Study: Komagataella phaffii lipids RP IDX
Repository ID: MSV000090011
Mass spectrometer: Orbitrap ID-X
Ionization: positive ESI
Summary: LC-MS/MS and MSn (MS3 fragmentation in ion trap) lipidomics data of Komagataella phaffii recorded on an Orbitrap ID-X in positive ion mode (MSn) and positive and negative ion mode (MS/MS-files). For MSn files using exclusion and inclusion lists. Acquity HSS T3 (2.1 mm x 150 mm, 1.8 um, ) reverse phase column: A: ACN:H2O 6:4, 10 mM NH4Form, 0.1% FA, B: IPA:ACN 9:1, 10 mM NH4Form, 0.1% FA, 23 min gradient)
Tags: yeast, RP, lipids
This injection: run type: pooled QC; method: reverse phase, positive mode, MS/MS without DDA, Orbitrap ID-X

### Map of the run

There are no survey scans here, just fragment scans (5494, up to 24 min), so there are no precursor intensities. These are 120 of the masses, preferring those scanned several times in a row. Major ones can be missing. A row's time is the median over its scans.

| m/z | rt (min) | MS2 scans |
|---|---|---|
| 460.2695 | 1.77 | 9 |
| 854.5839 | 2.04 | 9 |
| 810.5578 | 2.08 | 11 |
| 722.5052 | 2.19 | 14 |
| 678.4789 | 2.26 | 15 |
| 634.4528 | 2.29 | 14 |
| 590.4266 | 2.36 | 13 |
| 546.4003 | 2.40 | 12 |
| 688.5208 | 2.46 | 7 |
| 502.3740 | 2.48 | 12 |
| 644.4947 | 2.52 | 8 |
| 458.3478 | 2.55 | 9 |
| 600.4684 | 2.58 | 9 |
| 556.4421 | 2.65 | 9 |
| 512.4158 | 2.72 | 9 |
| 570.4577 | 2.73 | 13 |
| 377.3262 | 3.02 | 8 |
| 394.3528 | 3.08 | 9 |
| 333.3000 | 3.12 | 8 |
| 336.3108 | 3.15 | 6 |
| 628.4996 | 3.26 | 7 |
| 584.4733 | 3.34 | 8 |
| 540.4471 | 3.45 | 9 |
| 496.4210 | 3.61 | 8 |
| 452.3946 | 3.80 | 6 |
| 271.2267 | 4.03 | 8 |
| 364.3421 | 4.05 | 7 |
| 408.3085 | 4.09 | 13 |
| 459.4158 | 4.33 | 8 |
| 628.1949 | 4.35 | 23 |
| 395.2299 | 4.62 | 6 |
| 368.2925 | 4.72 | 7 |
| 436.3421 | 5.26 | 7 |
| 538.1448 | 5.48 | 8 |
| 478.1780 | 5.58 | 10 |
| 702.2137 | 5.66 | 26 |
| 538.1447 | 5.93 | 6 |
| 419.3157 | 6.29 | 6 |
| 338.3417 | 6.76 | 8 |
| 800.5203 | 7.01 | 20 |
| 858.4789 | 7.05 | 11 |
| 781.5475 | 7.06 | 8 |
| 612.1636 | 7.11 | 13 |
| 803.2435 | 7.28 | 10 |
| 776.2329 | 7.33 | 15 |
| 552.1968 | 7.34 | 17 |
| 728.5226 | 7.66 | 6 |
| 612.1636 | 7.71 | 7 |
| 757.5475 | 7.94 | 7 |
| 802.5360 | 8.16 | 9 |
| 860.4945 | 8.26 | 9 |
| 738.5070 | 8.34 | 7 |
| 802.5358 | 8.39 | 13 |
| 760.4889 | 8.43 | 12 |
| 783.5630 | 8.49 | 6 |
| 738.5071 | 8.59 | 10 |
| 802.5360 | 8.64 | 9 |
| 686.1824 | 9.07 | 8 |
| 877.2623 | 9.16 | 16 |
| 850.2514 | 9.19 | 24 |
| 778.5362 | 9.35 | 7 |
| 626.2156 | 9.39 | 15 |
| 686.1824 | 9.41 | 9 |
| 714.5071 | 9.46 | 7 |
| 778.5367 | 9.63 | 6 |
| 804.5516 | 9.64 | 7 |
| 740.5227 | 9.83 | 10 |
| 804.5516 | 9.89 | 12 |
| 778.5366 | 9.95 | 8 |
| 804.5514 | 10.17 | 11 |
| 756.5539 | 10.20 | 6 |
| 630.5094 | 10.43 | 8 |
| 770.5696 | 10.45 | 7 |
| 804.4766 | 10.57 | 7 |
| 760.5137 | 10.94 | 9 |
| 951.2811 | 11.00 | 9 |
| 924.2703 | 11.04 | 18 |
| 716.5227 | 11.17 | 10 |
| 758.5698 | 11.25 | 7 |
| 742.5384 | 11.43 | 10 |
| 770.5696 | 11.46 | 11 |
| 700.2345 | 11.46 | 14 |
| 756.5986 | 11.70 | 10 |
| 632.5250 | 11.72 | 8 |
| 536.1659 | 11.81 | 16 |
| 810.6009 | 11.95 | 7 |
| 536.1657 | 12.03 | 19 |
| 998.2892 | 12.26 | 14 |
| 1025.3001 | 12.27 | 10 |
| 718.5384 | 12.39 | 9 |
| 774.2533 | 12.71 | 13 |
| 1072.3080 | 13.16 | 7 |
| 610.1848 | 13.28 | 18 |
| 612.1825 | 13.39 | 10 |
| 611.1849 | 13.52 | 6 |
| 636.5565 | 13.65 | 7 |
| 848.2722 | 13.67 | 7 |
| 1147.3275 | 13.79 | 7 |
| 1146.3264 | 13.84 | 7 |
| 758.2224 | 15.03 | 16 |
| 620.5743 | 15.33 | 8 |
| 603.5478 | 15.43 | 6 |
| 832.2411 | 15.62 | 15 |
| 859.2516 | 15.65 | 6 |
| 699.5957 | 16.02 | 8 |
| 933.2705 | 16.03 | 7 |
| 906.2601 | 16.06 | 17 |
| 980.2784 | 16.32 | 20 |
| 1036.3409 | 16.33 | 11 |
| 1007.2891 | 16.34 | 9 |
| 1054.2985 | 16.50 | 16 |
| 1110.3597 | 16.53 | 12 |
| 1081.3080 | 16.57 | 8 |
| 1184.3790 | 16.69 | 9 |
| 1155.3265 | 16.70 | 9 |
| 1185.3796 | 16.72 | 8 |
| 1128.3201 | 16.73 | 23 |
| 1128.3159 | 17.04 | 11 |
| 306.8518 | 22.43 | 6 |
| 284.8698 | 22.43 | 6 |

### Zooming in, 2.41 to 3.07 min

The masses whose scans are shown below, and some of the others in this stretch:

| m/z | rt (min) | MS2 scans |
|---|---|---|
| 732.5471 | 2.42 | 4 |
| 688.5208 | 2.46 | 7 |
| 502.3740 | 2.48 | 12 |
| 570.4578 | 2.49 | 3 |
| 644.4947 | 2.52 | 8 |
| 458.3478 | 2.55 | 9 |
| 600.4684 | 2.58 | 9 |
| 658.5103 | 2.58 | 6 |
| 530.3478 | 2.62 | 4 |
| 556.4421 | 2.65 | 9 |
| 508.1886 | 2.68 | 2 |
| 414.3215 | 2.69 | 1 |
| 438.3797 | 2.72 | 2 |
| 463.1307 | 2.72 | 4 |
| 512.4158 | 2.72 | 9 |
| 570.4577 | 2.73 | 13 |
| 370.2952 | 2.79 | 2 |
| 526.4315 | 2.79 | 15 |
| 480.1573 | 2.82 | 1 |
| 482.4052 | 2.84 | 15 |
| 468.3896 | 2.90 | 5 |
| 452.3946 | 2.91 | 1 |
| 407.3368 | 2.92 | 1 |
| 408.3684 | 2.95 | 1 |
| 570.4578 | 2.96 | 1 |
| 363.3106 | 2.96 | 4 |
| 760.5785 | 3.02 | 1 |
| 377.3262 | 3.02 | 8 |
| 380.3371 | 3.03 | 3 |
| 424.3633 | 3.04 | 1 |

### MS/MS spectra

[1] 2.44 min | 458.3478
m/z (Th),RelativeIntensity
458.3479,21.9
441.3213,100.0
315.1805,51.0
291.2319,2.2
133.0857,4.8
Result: Likely formula C25H44O6 ([M+NH4]+, ion C25H48NO6+). Class: Benzene and substituted derivatives.
Peaks:
  315.1805 C16H27O6+
  441.3213 C25H45O6+ (NH3 lost)
  458.3479 precursor
Candidates for C25H44O6 [M+NH4]+, with the chance of each:
  CCCCCCC(C)(C)c1ccc(OCCOCCOCCOCCOCCO)cc1: 0.50
  CCCCCCCCCc1ccc(OCCOCCOCCOCCOCCO)cc1: 0.06
  CCC(C)CCC(CC)c1ccc(OCCOCCOCCOCCOCCO)cc1: 0.04
  CCCCCC(C)(CC)c1ccc(OCCOCCOCCOCCOCCO)cc1: 0.04
  other: 0.36

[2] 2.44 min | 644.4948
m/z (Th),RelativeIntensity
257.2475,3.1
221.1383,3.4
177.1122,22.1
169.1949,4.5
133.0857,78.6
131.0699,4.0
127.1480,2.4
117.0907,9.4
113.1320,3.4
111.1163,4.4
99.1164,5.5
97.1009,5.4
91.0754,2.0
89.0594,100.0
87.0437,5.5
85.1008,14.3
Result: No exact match. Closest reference: Polidocanol, CCCCCCCCCCCCOCCOCCOCCOCCOCCOCCOCCOCCOCCO ([M+NH4]+ 600.4681), shifted by +44.0262 (+C2H4O). Likely C32H66O11, observed as [M+NH4]+. Treat the relationship as a lead only.
Peaks:
  85.1008 C6H13+
  87.0437 C4H7O2+
  89.0594 C4H9O2+
  91.0754 C4H11O2+
  97.1009 C7H13+
  99.1164 C7H15+
  111.1163 C8H15+
  113.1320 C8H17+
  117.0907 C6H13O2+
  127.1480 C9H19+
  131.0699 C6H11O3+
  133.0857 C6H13O3+
  169.1949 C12H25+
  177.1122 C8H17O4+
  221.1383 C10H21O5+
  257.2475 C16H33O2+

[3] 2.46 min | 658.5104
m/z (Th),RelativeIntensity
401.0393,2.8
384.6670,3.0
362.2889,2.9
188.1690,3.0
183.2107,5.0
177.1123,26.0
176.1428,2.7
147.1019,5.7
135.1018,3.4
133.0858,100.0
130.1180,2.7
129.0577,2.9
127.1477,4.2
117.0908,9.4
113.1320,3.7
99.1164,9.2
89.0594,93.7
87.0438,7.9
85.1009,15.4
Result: Likely formula C33H68O11 ([M+NH4]+, ion C33H72NO11+). Class: Organooxygen compounds.
Peaks:
  85.1009 C6H13+
  87.0438 C4H7O2+
  89.0594 C4H9O2+
  99.1164 C7H15+
  117.0908 C6H13O2+
  127.1477 C9H19+
  133.0858 C6H13O3+
  147.1019 C7H15O3+
  177.1123 C8H17O4+
  183.2107 C13H27+
Candidates for C33H68O11 [M+NH4]+, with the chance of each:
  C13-Alcohol-10-ethoxylate, CCCCCCCCCCCCCOCCOCCOCCOCCOCCOCCOCCOCCOCCOCCO: 0.22
  CCCCCCCCCCCC(C)OCCOCCOCCOCCOCCOCCOCCOCCOCCOCCO: 0.20
  CC(C)CCCCCCCCCCOCCOCCOCCOCCOCCOCCOCCOCCOCCOCCO: 0.05
  other: 0.53

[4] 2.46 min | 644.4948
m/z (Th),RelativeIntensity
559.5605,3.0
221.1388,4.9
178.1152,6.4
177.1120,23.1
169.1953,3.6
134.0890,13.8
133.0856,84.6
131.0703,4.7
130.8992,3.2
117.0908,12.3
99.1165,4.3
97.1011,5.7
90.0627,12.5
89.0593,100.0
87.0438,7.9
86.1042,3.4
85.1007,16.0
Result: Likely formula C32H66O11 ([M+NH4]+, ion C32H70NO11+).
Peaks:
  85.1007 C6H13+
  87.0438 C4H7O2+
  89.0593 C4H9O2+
  97.1011 C7H13+
  99.1165 C7H15+
  117.0908 C6H13O2+
  131.0703 C6H11O3+
  133.0856 C6H13O3+
  177.1120 C8H17O4+
  221.1388 C10H21O5+
Candidates for C32H66O11 [M+NH4]+, with the chance of each:
  CCCCCCCCCCCCOCCOCCOCCOCCOCCOCCOCCOCCOCCOCCO: 0.37
  CC(C)CC(C)CC(CC(C)C)OCCOCCOCCOCCOCCOCCOCCOCCOCCOCCO: 0.06
  CCCCCCCCCCC(C)OCCOCCOCCOCCOCCOCCOCCOCCOCCOCCO (in silico): 0.04
  other: 0.53

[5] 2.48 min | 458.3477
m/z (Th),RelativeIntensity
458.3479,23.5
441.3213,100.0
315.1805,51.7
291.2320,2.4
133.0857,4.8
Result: Likely formula C25H44O6 ([M+NH4]+, ion C25H48NO6+). Class: Benzene and substituted derivatives.
Peaks:
  315.1805 C16H27O6+
  441.3213 C25H45O6+ (NH3 lost)
  458.3479 precursor
Candidates for C25H44O6 [M+NH4]+, with the chance of each:
  CCCCCCC(C)(C)c1ccc(OCCOCCOCCOCCOCCO)cc1: 0.50
  CCCCCCCCCc1ccc(OCCOCCOCCOCCOCCO)cc1: 0.06
  CCC(C)CCC(CC)c1ccc(OCCOCCOCCOCCOCCO)cc1: 0.04
  CCCCCC(C)(CC)c1ccc(OCCOCCOCCOCCOCCO)cc1: 0.04
  other: 0.36

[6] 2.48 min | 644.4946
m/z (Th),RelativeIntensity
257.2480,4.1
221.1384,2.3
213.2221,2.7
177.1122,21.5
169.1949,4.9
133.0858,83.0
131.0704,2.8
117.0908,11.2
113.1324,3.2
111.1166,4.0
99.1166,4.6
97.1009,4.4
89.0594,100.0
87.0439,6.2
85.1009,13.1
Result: [M+NH4]+ of C32H66O11; a weak lead is CCCCCCCCCCCCOCCOCCOCCOCCOCCOCCOCCOCCOCCOCCO or something close to it. Class: Organooxygen compounds.
Peaks:
  85.1009 C6H13+
  87.0439 C4H7O2+
  89.0594 C4H9O2+
  97.1009 C7H13+
  99.1166 C7H15+
  117.0908 C6H13O2+
  133.0858 C6H13O3+
  169.1949 C12H25+
  177.1122 C8H17O4+
  257.2480 C16H33O2+

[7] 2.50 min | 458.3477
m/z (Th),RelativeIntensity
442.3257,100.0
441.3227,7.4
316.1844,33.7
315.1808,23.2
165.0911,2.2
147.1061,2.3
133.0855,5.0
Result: The ion is C25H48NO6+. A better scan would help confirm this.

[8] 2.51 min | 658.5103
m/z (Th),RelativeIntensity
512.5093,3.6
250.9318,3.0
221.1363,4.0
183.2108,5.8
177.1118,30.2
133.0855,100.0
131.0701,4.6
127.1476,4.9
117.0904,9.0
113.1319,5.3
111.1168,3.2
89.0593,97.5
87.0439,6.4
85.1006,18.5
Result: Likely formula C33H68O11 ([M+NH4]+, ion C33H72NO11+). Class: Organooxygen compounds.
Peaks:
  85.1006 C6H13+
  87.0439 C4H7O2+
  89.0593 C4H9O2+
  113.1319 C8H17+
  117.0904 C6H13O2+
  127.1476 C9H19+
  131.0701 C6H11O3+
  133.0855 C6H13O3+
  177.1118 C8H17O4+
  183.2108 C13H27+
Candidates for C33H68O11 [M+NH4]+, with the chance of each:
  C13-Alcohol-10-ethoxylate, CCCCCCCCCCCCCOCCOCCOCCOCCOCCOCCOCCOCCOCCOCCO: 0.23
  CCCCCCCCCCCC(C)OCCOCCOCCOCCOCCOCCOCCOCCOCCOCCO: 0.20
  CC(C)CCCCCCCCCCOCCOCCOCCOCCOCCOCCOCCOCCOCCOCCO: 0.05
  other: 0.52

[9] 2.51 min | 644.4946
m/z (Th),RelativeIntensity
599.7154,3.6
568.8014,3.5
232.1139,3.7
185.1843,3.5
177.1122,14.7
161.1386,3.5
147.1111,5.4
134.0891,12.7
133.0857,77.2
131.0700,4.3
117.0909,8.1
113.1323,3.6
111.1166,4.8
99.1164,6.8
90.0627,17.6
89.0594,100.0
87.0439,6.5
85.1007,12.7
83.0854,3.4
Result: Likely formula C32H66O11 ([M+NH4]+, ion C32H70NO11+).
Peaks:
  85.1007 C6H13+
  87.0439 C4H7O2+
  89.0594 C4H9O2+
  99.1164 C7H15+
  111.1166 C8H15+
  117.0909 C6H13O2+
  131.0700 C6H11O3+
  133.0857 C6H13O3+
  177.1122 C8H17O4+
Candidates for C32H66O11 [M+NH4]+, with the chance of each:
  CCCCCCCCCCCCOCCOCCOCCOCCOCCOCCOCCOCCOCCOCCO: 0.37
  CC(C)CC(C)CC(CC(C)C)OCCOCCOCCOCCOCCOCCOCCOCCOCCOCCO: 0.06
  CCCCCCCCCCC(C)OCCOCCOCCOCCOCCOCCOCCOCCOCCOCCO (in silico): 0.04
  other: 0.53

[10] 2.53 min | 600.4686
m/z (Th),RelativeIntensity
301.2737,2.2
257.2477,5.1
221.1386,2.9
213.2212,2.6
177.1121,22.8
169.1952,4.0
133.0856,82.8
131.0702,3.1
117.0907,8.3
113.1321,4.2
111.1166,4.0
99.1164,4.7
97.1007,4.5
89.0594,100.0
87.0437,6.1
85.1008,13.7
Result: Polidocanol, C30H62O10, [M+NH4]+, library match (level 2). SMILES CCCCCCCCCCCCOCCOCCOCCOCCOCCOCCOCCOCCOCCO Chain, branch and double-bond positions are not determined. Belongs to Organooxygen compounds.
Peaks:
  85.1008 C6H13+
  87.0437 C4H7O2+
  89.0594 C4H9O2+
  97.1007 C7H13+
  99.1164 C7H15+
  111.1166 C8H15+
  113.1321 C8H17+
  117.0907 C6H13O2+
  131.0702 C6H11O3+
  133.0856 C6H13O3+
  169.1952 C12H25+
  177.1121 C8H17O4+
  213.2212 C14H29O+
  221.1386 C10H21O5+
  257.2477 C16H33O2+
  301.2737 C18H37O3+

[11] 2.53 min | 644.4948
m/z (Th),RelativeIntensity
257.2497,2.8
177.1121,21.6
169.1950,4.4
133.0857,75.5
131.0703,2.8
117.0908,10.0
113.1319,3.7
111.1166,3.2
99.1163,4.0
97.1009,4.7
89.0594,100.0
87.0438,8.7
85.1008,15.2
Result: [M+NH4]+ of C32H66O11; a weak lead is CCCCCCCCCCCCOCCOCCOCCOCCOCCOCCOCCOCCOCCOCCO or something close to it. Class: Organooxygen compounds.
Peaks:
  85.1008 C6H13+
  87.0438 C4H7O2+
  89.0594 C4H9O2+
  97.1009 C7H13+
  99.1163 C7H15+
  117.0908 C6H13O2+
  133.0857 C6H13O3+
  169.1950 C12H25+
  177.1121 C8H17O4+

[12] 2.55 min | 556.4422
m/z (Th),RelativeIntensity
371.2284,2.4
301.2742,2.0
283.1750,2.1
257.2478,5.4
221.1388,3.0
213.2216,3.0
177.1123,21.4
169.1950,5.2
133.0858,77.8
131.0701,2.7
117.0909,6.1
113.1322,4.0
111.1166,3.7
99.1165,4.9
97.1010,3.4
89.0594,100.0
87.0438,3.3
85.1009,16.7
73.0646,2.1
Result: [M+NH4]+ of C28H58O9; a weak lead is Octaethylene glycol monododecyl ether, CCCCCCCCCCCCOCCOCCOCCOCCOCCOCCOCCOCCO or something close to it. Class: Organooxygen compounds.
Peaks:
  85.1009 C6H13+
  89.0594 C4H9O2+
  99.1165 C7H15+
  113.1322 C8H17+
  117.0909 C6H13O2+
  133.0858 C6H13O3+
  169.1950 C12H25+
  177.1123 C8H17O4+
  257.2478 C16H33O2+

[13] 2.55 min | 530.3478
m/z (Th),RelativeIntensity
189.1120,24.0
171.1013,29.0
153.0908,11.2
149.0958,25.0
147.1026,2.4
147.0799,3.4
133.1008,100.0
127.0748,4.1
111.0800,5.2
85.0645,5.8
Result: The ion is C31H48NO6+. Class: Benzene and substituted derivatives.
Peaks:
  85.0645 C5H9O+
  111.0800 C7H11O+
  127.0748 C7H11O2+
  133.1008 C10H13+
  149.0958 C10H13O+
  153.0908 C9H13O2+
  171.1013 C9H15O3+
  189.1120 C9H17O4+

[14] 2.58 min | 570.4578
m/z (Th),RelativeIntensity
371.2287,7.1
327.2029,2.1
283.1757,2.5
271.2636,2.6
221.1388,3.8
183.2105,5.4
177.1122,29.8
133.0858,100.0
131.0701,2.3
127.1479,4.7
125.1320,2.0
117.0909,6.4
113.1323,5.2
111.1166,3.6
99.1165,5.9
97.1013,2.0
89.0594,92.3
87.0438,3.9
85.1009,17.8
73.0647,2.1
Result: Level 3: related to the [M+NH4]+ ion of Polidocanol, CCCCCCCCCCCCOCCOCCOCCOCCOCCOCCOCCOCCOCCO, with -CH2O (-30.0106 Da). So [M+NH4]+ of C29H60O9. Treat the relationship as a lead only.
Peaks:
  73.0647 C4H9O+
  85.1009 C6H13+
  87.0438 C4H7O2+
  89.0594 C4H9O2+
  97.1013 C7H13+
  99.1165 C7H15+
  111.1166 C8H15+
  113.1323 C8H17+
  117.0909 C6H13O2+
  125.1320 C9H17+
  127.1479 C9H19+
  131.0701 C6H11O3+
  133.0858 C6H13O3+
  177.1122 C8H17O4+
  183.2105 C13H27+
  221.1388 C10H21O5+
  271.2636 C17H35O2+

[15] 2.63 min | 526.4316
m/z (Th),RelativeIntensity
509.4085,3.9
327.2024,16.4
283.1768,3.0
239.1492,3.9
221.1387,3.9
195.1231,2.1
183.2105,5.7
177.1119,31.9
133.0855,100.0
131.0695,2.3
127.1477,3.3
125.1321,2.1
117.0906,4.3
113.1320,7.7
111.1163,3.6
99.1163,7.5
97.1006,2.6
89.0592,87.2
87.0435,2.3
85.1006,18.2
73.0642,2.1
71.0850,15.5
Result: Likely formula C27H56O8 ([M+NH4]+, ion C27H60NO8+). Class: Organooxygen compounds.
Peaks:
  71.0850 C5H11+
  85.1006 C6H13+
  99.1163 C7H15+
  113.1320 C8H17+
  117.0906 C6H13O2+
  183.2105 C13H27+
Candidates for C27H56O8 [M+NH4]+, with the chance of each:
  CCCCCCCCCCCCCOCCOCCOCCOCCOCCOCCOCCO: 0.19
  CCCCCCCCCCCC(C)OCCOCCOCCOCCOCCOCCOCCO (in silico): 0.10
  other: 0.71

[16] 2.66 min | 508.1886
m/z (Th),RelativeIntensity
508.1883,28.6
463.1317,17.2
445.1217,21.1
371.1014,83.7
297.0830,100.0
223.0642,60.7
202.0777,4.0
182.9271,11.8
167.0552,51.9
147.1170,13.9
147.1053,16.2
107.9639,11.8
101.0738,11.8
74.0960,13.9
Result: Fragments with one fitting formula: 147.1170 C11H15+, 74.0960 C4H12N+. No formula scored well. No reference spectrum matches.

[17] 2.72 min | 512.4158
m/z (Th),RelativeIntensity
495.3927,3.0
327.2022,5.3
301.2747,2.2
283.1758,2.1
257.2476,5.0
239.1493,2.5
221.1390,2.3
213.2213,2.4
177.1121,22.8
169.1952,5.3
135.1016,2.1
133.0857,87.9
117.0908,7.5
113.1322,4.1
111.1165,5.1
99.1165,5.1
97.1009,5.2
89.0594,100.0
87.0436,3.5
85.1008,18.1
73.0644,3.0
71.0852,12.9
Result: [M+NH4]+ of C26H54O8; a weak lead is Dodecylheptaglycol, CCCCCCCCCCCCOCCOCCOCCOCCOCCOCCOCCO or something close to it. Class: Organooxygen compounds.
Peaks:
  71.0852 C5H11+
  85.1008 C6H13+
  89.0594 C4H9O2+
  97.1009 C7H13+
  99.1165 C7H15+
  111.1165 C8H15+
  113.1322 C8H17+
  117.0908 C6H13O2+
  133.0857 C6H13O3+
  169.1952 C12H25+
  177.1121 C8H17O4+
  257.2476 C16H33O2+

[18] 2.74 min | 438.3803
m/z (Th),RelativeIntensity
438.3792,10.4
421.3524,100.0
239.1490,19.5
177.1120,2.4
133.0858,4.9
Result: Likely formula C23H48O6 ([M+NH4]+, ion C23H52NO6+).
Peaks:
  239.1490 C10H23O6+
  421.3524 C23H49O6+ (NH3 lost)
  438.3792 precursor

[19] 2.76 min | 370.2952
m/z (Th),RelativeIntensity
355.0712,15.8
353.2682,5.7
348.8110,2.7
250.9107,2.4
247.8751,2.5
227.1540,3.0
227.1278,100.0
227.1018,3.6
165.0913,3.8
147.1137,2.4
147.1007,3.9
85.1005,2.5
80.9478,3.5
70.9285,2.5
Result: The ion is C21H40NO4+.
Peaks:
  227.1278 C12H19O4+
  353.2682 C21H37O4+ (NH3 lost)

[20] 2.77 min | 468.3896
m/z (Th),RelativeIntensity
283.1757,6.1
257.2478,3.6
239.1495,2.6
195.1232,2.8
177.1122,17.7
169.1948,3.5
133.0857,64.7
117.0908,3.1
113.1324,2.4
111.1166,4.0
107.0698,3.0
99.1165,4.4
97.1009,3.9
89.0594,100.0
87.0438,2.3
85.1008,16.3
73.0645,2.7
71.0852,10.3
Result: Likely formula C24H50O7 ([M+NH4]+, ion C24H54NO7+). Class: Organooxygen compounds.
Peaks:
  71.0852 C5H11+
  85.1008 C6H13+
  99.1165 C7H15+
Candidates for C24H50O7 [M+NH4]+, with the chance of each:
  Hexaethylene glycol monododecyl ether, CCCCCCCCCCCCOCCOCCOCCOCCOCCOCCO: 0.38
  CCCCCCCCCCC(C)OCCOCCOCCOCCOCCOCCO (in silico): 0.05
  other: 0.57

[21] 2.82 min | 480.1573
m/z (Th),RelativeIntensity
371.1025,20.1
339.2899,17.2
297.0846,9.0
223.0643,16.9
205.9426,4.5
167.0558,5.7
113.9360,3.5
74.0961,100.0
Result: Fragments with one fitting formula: 167.0558 C6H7N4O2+, 74.0961 C4H12N+. No formula scored well. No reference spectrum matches.

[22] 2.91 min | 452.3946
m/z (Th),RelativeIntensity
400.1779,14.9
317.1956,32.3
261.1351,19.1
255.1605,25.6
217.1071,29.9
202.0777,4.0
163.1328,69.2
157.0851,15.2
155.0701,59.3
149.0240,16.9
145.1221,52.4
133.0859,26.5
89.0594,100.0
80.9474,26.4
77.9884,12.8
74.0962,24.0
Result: Tentative composition C24H54NO6+. This spectrum alone may not be enough to confirm it.
Peaks:
  145.1221 C8H17O2+
  155.0701 C8H11O3+
  157.0851 C8H13O3+
  163.1328 C8H19O3+

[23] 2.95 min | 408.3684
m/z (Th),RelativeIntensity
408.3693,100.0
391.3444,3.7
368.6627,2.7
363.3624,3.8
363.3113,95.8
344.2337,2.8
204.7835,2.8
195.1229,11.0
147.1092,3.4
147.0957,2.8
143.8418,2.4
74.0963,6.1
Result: Fragments with one fitting formula: 74.0963 C4H12N+. No formula scored well. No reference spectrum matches.

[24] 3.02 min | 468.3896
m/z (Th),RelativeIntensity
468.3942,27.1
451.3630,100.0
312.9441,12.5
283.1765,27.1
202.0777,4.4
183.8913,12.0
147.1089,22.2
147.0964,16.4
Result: Likely formula C24H50O7 ([M+NH4]+, ion C24H54NO7+). Class: Organooxygen compounds. A better scan would help confirm this.
Peaks:
  451.3630 C24H51O7+ (NH3 lost)
  468.3942 precursor
Candidates for C24H50O7 [M+NH4]+, with the chance of each:
  Hexaethylene glycol monododecyl ether, CCCCCCCCCCCCOCCOCCOCCOCCOCCOCCO: 0.47
  other: 0.53

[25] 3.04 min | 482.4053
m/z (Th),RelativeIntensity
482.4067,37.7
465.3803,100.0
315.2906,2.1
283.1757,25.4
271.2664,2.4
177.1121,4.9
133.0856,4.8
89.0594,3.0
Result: Likely formula C25H52O7 ([M+NH4]+, ion C25H56NO7+).

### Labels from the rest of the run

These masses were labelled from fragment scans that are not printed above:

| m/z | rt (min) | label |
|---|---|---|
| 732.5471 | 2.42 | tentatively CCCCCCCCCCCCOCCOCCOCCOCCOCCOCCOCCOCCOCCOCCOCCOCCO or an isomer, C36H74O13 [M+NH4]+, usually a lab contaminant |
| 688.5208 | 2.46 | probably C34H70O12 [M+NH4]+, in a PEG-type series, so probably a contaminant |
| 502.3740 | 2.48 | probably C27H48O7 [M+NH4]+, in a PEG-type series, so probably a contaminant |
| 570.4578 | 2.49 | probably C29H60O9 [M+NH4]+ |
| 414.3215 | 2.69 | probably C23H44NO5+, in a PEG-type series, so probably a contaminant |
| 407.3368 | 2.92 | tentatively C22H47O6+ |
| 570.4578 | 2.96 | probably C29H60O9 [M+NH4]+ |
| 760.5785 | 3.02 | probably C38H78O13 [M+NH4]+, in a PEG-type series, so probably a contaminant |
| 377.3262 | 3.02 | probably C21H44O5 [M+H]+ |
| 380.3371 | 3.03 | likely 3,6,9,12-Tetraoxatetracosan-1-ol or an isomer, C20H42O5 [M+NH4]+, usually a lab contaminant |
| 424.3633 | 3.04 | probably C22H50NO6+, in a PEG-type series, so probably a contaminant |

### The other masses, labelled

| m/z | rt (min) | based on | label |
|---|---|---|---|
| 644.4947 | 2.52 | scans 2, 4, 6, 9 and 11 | tentatively CCCCCCCCCCCCOCCOCCOCCOCCOCCOCCOCCOCCOCCOCCO or an isomer, C32H66O11 [M+NH4]+, usually a lab contaminant |
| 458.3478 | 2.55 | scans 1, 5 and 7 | probably C25H44O6 [M+NH4]+, in a PEG-type series, so probably a contaminant |
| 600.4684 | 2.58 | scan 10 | putatively Polidocanol or an isomer, C30H62O10 [M+NH4]+, usually a lab contaminant |
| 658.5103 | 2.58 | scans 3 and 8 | probably C33H68O11 [M+NH4]+ |
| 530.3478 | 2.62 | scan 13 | C31H48NO6+ |
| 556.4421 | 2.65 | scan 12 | tentatively Octaethylene glycol monododecyl ether or an isomer, C28H58O9 [M+NH4]+, usually a lab contaminant |
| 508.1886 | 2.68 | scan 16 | unknown |
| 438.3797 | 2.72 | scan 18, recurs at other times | probably C23H48O6 [M+NH4]+ (perhaps background, or a peak's tail) |
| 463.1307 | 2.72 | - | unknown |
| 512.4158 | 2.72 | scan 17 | tentatively Dodecylheptaglycol or an isomer, C26H54O8 [M+NH4]+, usually a lab contaminant |
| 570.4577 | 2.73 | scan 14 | probably C29H60O9 [M+NH4]+ |
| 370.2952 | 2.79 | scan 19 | C21H40NO4+, in a PEG-type series, so probably a contaminant |
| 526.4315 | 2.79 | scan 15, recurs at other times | probably C27H56O8 [M+NH4]+ (perhaps background, or a peak's tail) |
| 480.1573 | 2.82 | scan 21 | unknown |
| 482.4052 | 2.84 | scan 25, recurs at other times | probably C25H52O7 [M+NH4]+ (perhaps background, or a peak's tail) |
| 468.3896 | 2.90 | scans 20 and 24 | probably C24H50O7 [M+NH4]+, in a PEG-type series, so probably a contaminant |
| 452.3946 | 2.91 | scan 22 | tentatively C24H54NO6+, in a PEG-type series, so probably a contaminant |
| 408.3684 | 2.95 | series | probably a PEG-type polymer or detergent, in a series with steps of C2H4O |
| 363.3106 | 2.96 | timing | probably [M+H]+ of the molecule that gives 380.3371 (likely 3,6,9,12-Tetraoxatetracosan-1-ol or an isomer), usually a lab contaminant |

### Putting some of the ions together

- At 3.03 min, 2 masses probably come from one molecule, likely 3,6,9,12-Tetraoxatetracosan-1-ol or an isomer (C20H42O5), usually a lab contaminant: 380.3371 [M+NH4]+ and 363.3106 [M+H]+.